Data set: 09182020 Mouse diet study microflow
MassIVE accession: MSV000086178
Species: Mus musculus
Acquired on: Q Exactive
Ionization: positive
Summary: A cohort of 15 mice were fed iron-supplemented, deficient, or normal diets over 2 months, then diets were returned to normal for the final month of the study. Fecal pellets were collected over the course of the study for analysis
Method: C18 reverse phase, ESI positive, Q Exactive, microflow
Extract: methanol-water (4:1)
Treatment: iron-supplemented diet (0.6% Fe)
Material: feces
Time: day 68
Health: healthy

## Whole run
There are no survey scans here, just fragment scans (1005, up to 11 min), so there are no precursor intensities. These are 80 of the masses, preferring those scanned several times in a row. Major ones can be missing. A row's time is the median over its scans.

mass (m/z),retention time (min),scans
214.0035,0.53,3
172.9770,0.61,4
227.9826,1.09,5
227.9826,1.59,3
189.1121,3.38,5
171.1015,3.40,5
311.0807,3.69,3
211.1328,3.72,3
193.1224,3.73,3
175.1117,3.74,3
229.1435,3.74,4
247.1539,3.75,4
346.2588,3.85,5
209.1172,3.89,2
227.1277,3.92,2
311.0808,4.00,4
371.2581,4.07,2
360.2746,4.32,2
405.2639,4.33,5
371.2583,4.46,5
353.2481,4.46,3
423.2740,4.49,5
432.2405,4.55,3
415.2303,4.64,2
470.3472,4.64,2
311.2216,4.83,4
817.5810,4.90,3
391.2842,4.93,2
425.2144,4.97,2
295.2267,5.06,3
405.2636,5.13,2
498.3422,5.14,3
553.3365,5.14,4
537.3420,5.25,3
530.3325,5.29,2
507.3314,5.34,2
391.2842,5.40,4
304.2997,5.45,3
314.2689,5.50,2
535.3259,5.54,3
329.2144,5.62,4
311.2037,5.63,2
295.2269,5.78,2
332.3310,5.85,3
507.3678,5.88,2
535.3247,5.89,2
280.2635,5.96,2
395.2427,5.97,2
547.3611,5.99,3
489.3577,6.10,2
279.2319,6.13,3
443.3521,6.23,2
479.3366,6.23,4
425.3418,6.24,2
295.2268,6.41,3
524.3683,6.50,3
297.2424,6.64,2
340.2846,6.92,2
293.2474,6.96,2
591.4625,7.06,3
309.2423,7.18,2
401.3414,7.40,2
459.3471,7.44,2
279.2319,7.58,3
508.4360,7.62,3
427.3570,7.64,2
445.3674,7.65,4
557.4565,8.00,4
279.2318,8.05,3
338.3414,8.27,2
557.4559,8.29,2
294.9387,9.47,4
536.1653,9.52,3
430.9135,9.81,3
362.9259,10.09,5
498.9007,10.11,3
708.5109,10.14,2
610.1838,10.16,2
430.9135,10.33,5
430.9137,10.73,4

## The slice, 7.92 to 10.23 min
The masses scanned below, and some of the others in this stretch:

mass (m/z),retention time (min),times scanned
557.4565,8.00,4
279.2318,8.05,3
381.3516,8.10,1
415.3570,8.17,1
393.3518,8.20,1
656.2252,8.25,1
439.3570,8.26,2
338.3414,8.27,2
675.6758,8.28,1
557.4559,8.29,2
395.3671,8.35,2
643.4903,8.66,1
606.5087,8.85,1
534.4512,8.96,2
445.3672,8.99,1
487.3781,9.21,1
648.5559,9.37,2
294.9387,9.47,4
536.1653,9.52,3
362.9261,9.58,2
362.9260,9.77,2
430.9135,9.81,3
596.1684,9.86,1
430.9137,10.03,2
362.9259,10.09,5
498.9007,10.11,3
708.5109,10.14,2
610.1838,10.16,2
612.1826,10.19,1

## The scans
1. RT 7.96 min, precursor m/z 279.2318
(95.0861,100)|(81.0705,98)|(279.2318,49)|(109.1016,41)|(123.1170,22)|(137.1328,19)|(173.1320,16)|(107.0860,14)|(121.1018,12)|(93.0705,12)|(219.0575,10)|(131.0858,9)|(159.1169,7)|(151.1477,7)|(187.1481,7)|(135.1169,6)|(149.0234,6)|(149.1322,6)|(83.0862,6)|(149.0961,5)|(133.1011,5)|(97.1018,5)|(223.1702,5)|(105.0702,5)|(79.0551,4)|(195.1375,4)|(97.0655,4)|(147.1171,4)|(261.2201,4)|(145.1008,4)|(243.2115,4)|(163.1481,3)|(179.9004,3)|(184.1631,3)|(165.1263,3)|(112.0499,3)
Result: Probably FA 18:3, C18H30O2, as [M+H]+. Confidence 0.83.
Peaks:
m/z 79.0551 C6H7+
m/z 81.0705 C6H9+
m/z 83.0862 C6H11+
m/z 93.0705 C7H9+
m/z 95.0861 C7H11+
m/z 97.0655 C6H9O+
m/z 97.1018 C7H13+
m/z 105.0702 C8H9+
m/z 107.0860 C8H11+
m/z 109.1016 C8H13+
m/z 123.1170 C9H15+
m/z 131.0858 C10H11+
m/z 137.1328 C10H17+
m/z 149.0961 C10H13O+
m/z 149.1322 C11H17+
m/z 151.1477 C11H19+
m/z 195.1375 C12H19O2+ loss of C6H12
m/z 223.1702 C14H23O2+ loss of C4H8
m/z 279.2318 precursor

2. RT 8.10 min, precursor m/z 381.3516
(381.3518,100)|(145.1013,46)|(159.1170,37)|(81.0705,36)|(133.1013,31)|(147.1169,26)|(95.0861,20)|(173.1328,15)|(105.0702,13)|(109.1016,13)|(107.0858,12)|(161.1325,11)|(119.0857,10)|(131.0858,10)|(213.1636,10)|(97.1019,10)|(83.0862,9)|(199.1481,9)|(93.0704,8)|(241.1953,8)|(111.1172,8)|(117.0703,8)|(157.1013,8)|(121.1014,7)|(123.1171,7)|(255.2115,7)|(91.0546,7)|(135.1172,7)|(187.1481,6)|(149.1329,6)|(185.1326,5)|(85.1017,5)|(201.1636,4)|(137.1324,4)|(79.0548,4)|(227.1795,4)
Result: The ion is C28H45+. Confidence 0.97. Class: Steroids and steroid derivatives.
Peaks:
m/z 79.0548 C6H7+
m/z 81.0705 C6H9+
m/z 83.0862 C6H11+
m/z 85.1017 C6H13+
m/z 91.0546 C7H7+
m/z 93.0704 C7H9+
m/z 95.0861 C7H11+
m/z 97.1019 C7H13+
m/z 105.0702 C8H9+
m/z 107.0858 C8H11+
m/z 109.1016 C8H13+
m/z 111.1172 C8H15+
m/z 117.0703 C9H9+
m/z 119.0857 C9H11+
m/z 123.1171 C9H15+
m/z 131.0858 C10H11+
m/z 137.1324 C10H17+
m/z 149.1329 C11H17+
m/z 157.1013 C12H13+
m/z 159.1170 C12H15+
m/z 161.1325 C12H17+
m/z 173.1328 C13H17+
m/z 185.1326 C14H17+
m/z 187.1481 C14H19+
m/z 199.1481 C15H19+
m/z 201.1636 C15H21+
m/z 213.1636 C16H21+
m/z 227.1795 C17H23+
m/z 241.1953 C18H25+
m/z 255.2115 C19H27+
m/z 381.3518 precursor

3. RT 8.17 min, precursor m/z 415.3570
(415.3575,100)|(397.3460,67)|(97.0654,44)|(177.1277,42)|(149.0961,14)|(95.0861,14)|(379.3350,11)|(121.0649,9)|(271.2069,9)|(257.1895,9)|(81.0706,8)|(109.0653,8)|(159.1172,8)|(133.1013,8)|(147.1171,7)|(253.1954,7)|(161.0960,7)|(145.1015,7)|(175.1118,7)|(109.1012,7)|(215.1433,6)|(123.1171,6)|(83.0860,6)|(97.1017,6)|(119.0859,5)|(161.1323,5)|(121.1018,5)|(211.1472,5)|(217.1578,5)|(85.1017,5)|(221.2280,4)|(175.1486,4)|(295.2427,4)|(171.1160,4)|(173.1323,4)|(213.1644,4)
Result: Ion C28H47O2+, likely [M+H]+ of C28H46O2; structure open. Confidence 0.74.
Candidates for C28H46O2 [M+H]+, with the chance of each:
7% CC(C)C(C)CCC(C)C1CCC2C3C(O)C=C4CC(=O)CCC4(C)C3CCC12C (in silico)
7% CCC(C)CCCC(C)C1CCC2C3C(O)C=C4CC(=O)CCC4(C)C3CCC12C
86% not listed
Peaks:
m/z 81.0706 C6H9+
m/z 83.0860 C6H11+
m/z 85.1017 C6H13+
m/z 95.0861 C7H11+
m/z 97.0654 C6H9O+
m/z 97.1017 C7H13+
m/z 109.0653 C7H9O+
m/z 109.1012 C8H13+
m/z 119.0859 C9H11+
m/z 121.0649 C8H9O+
m/z 123.1171 C9H15+
m/z 149.0961 C10H13O+
m/z 159.1172 C12H15+
m/z 161.0960 C11H13O+
m/z 161.1323 C12H17+
m/z 173.1323 C13H17+
m/z 175.1118 C12H15O+
m/z 175.1486 C13H19+
m/z 177.1277 C12H17O+
m/z 213.1644 C16H21+
m/z 215.1433 C15H19O+
m/z 271.2069 C19H27O+
m/z 415.3575 precursor

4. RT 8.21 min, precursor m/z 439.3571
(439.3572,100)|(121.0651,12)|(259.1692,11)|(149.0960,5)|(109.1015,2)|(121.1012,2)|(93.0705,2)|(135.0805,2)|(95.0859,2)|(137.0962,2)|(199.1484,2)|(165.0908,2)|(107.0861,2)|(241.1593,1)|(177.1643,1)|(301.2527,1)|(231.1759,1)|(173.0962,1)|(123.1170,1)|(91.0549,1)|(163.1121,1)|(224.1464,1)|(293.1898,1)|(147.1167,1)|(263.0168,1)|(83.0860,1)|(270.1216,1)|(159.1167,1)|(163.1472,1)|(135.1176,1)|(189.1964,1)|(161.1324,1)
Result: The ion is C30H47O2+. Confidence 1.00.
Peaks:
m/z 83.0860 C6H11+
m/z 91.0549 C7H7+
m/z 93.0705 C7H9+
m/z 95.0859 C7H11+
m/z 107.0861 C8H11+
m/z 109.1015 C8H13+
m/z 121.0651 C8H9O+
m/z 123.1170 C9H15+
m/z 135.0805 C9H11O+
m/z 137.0962 C9H13O+
m/z 149.0960 C10H13O+
m/z 159.1167 C12H15+
m/z 161.1324 C12H17+
m/z 163.1121 C11H15O+
m/z 165.0908 C10H13O2+
m/z 173.0962 C12H13O+
m/z 177.1643 C13H21+
m/z 199.1484 C15H19+
m/z 231.1759 C16H23O+
m/z 241.1593 C17H21O+
m/z 259.1692 C17H23O2+
m/z 301.2527 C21H33O+
m/z 439.3572 precursor

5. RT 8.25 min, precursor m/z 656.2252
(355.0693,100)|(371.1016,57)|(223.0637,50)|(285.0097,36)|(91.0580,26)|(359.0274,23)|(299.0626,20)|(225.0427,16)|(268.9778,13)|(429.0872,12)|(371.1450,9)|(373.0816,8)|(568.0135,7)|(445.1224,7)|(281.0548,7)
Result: Reads as siloxane background ion. Confidence 0.95.

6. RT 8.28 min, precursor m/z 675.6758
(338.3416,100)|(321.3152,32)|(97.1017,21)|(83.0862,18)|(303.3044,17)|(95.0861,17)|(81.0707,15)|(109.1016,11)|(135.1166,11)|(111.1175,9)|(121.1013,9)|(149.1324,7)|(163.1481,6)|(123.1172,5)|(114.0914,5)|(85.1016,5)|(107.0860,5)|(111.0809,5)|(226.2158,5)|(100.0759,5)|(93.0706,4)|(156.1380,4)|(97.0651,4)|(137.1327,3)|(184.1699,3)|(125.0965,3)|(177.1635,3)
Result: The ion is C44H87N2O2+. Confidence 0.99.
Peaks:
m/z 81.0707 C6H9+
m/z 83.0862 C6H11+
m/z 85.1016 C6H13+
m/z 93.0706 C7H9+
m/z 95.0861 C7H11+
m/z 97.1017 C7H13+
m/z 100.0759 C5H10NO+
m/z 107.0860 C8H11+
m/z 109.1016 C8H13+
m/z 111.0809 C7H11O+
m/z 111.1175 C8H15+
m/z 114.0914 C6H12NO+
m/z 123.1172 C9H15+
m/z 149.1324 C11H17+
m/z 156.1380 C9H18NO+
m/z 163.1481 C12H19+
m/z 303.3044 C22H39+
m/z 321.3152 C22H41O+
m/z 338.3416 C22H44NO+

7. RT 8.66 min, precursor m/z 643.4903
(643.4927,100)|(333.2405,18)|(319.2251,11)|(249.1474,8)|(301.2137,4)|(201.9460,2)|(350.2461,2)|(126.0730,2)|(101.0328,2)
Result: Formula candidates: C38H68NaO6+, score 0.11.

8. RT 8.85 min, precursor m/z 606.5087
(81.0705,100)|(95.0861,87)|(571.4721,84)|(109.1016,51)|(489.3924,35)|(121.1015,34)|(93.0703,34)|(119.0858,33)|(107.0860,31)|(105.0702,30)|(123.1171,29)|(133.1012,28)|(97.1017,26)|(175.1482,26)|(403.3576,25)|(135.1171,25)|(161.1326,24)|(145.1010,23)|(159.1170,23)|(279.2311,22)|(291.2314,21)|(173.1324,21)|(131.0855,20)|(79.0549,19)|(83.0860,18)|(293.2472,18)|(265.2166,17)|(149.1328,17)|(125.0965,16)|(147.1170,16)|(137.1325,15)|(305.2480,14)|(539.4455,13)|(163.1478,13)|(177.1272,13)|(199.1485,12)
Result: Ion C37H68NO5+, likely [M+NH4]+ of C37H64O5; structure open. Confidence 0.70.
Peaks:
m/z 79.0549 C6H7+
m/z 81.0705 C6H9+
m/z 83.0860 C6H11+
m/z 93.0703 C7H9+
m/z 95.0861 C7H11+
m/z 97.1017 C7H13+
m/z 105.0702 C8H9+
m/z 107.0860 C8H11+
m/z 109.1016 C8H13+
m/z 119.0858 C9H11+
m/z 123.1171 C9H15+
m/z 125.0965 C8H13O+
m/z 131.0855 C10H11+
m/z 137.1325 C10H17+
m/z 149.1328 C11H17+
m/z 159.1170 C12H15+
m/z 161.1326 C12H17+
m/z 163.1478 C12H19+
m/z 173.1324 C13H17+
m/z 175.1482 C13H19+
m/z 177.1272 C12H17O+
m/z 199.1485 C15H19+
m/z 265.2166 C17H29O2+
m/z 305.2480 C20H33O2+
m/z 403.3576 C27H47O2+
m/z 539.4455 C36H59O3+
m/z 571.4721 C37H63O4+ loss of H2O + NH3

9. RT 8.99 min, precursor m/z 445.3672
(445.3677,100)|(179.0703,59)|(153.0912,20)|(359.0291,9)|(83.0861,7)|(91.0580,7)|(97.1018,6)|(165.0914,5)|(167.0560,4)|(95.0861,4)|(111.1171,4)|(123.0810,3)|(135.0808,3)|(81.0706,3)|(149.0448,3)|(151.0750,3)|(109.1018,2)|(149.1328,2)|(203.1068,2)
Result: Ion C29H49O3+, likely [M+H]+ of C29H48O3; structure open. Confidence 0.82.
Candidates for C29H48O3 [M+H]+, with the chance of each:
27% Cc1c(C)c2c(c(C)c1O)C(=O)CC(C)(CCCC(C)CCCC(C)CCCC(C)C)O2
11% CC(=CC(=O)c1c(C)c(O)c(C)c(C)c1O)CCCC(C)CCCC(C)CCCC(C)C
6% Cc1c(C)c2c(c(C)c1O)CC(=O)C(C)(CCCC(C)CCCC(C)CCCC(C)C)O2
4% Cc1c(C)c2c(c(C=O)c1O)CCC(C)(CCCC(C)CCCC(C)CCCC(C)C)O2
4% Cc1c(O)c(C=O)c(C)c2c1CCC(C)(CCCC(C)CCCC(C)CCCC(C)C)O2
48% not listed
Peaks:
m/z 81.0706 C6H9+
m/z 83.0861 C6H11+
m/z 95.0861 C7H11+
m/z 97.1018 C7H13+
m/z 109.1018 C8H13+
m/z 111.1171 C8H15+
m/z 123.0810 C8H11O+
m/z 135.0808 C9H11O+
m/z 151.0750 C9H11O2+
m/z 153.0912 C9H13O2+
m/z 165.0914 C10H13O2+
m/z 179.0703 C10H11O3+
m/z 445.3677 precursor

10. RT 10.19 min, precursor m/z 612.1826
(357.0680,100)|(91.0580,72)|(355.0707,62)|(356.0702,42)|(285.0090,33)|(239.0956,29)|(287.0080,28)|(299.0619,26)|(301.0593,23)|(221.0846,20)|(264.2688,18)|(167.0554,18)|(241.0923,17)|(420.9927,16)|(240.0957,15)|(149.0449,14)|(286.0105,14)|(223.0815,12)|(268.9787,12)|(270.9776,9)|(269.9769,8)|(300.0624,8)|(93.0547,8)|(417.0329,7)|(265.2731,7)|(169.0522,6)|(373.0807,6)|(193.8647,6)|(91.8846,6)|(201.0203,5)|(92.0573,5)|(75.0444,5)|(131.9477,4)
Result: Low-mass fragments fit 149.0449 C5H9O5+, 93.0547 C3H9O3+, 75.0444 C3H7O2+.

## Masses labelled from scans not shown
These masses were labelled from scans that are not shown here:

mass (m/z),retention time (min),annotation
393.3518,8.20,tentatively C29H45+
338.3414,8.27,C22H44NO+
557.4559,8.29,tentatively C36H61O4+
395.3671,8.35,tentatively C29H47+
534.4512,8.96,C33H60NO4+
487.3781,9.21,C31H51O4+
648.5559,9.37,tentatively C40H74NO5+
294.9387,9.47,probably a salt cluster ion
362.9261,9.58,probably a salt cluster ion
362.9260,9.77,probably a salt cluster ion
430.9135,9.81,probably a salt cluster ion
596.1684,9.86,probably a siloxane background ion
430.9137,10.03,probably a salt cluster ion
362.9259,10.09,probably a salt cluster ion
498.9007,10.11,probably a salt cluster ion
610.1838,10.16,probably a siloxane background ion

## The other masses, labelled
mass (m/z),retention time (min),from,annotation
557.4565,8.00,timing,probably [2M+H]+ of the molecule that gives 279.2318 (likely FA 18:3)
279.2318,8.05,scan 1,"likely FA 18:3, C18H30O2 [M+H]+"
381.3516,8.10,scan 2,C28H45+
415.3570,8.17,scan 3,probably C28H46O2 [M+H]+
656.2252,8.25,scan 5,probably a siloxane background ion
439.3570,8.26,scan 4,C30H47O2+
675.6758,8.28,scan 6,C44H87N2O2+
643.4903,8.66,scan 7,unknown
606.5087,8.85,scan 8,probably C37H64O5 [M+NH4]+
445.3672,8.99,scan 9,probably C29H48O3 [M+H]+
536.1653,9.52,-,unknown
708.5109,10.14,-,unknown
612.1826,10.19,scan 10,unknown

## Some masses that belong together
- At 8.05 min, 2 masses probably come from one molecule, likely FA 18:3 (C18H30O2): 279.2318 [M+H]+ and 557.4565 [2M+H]+.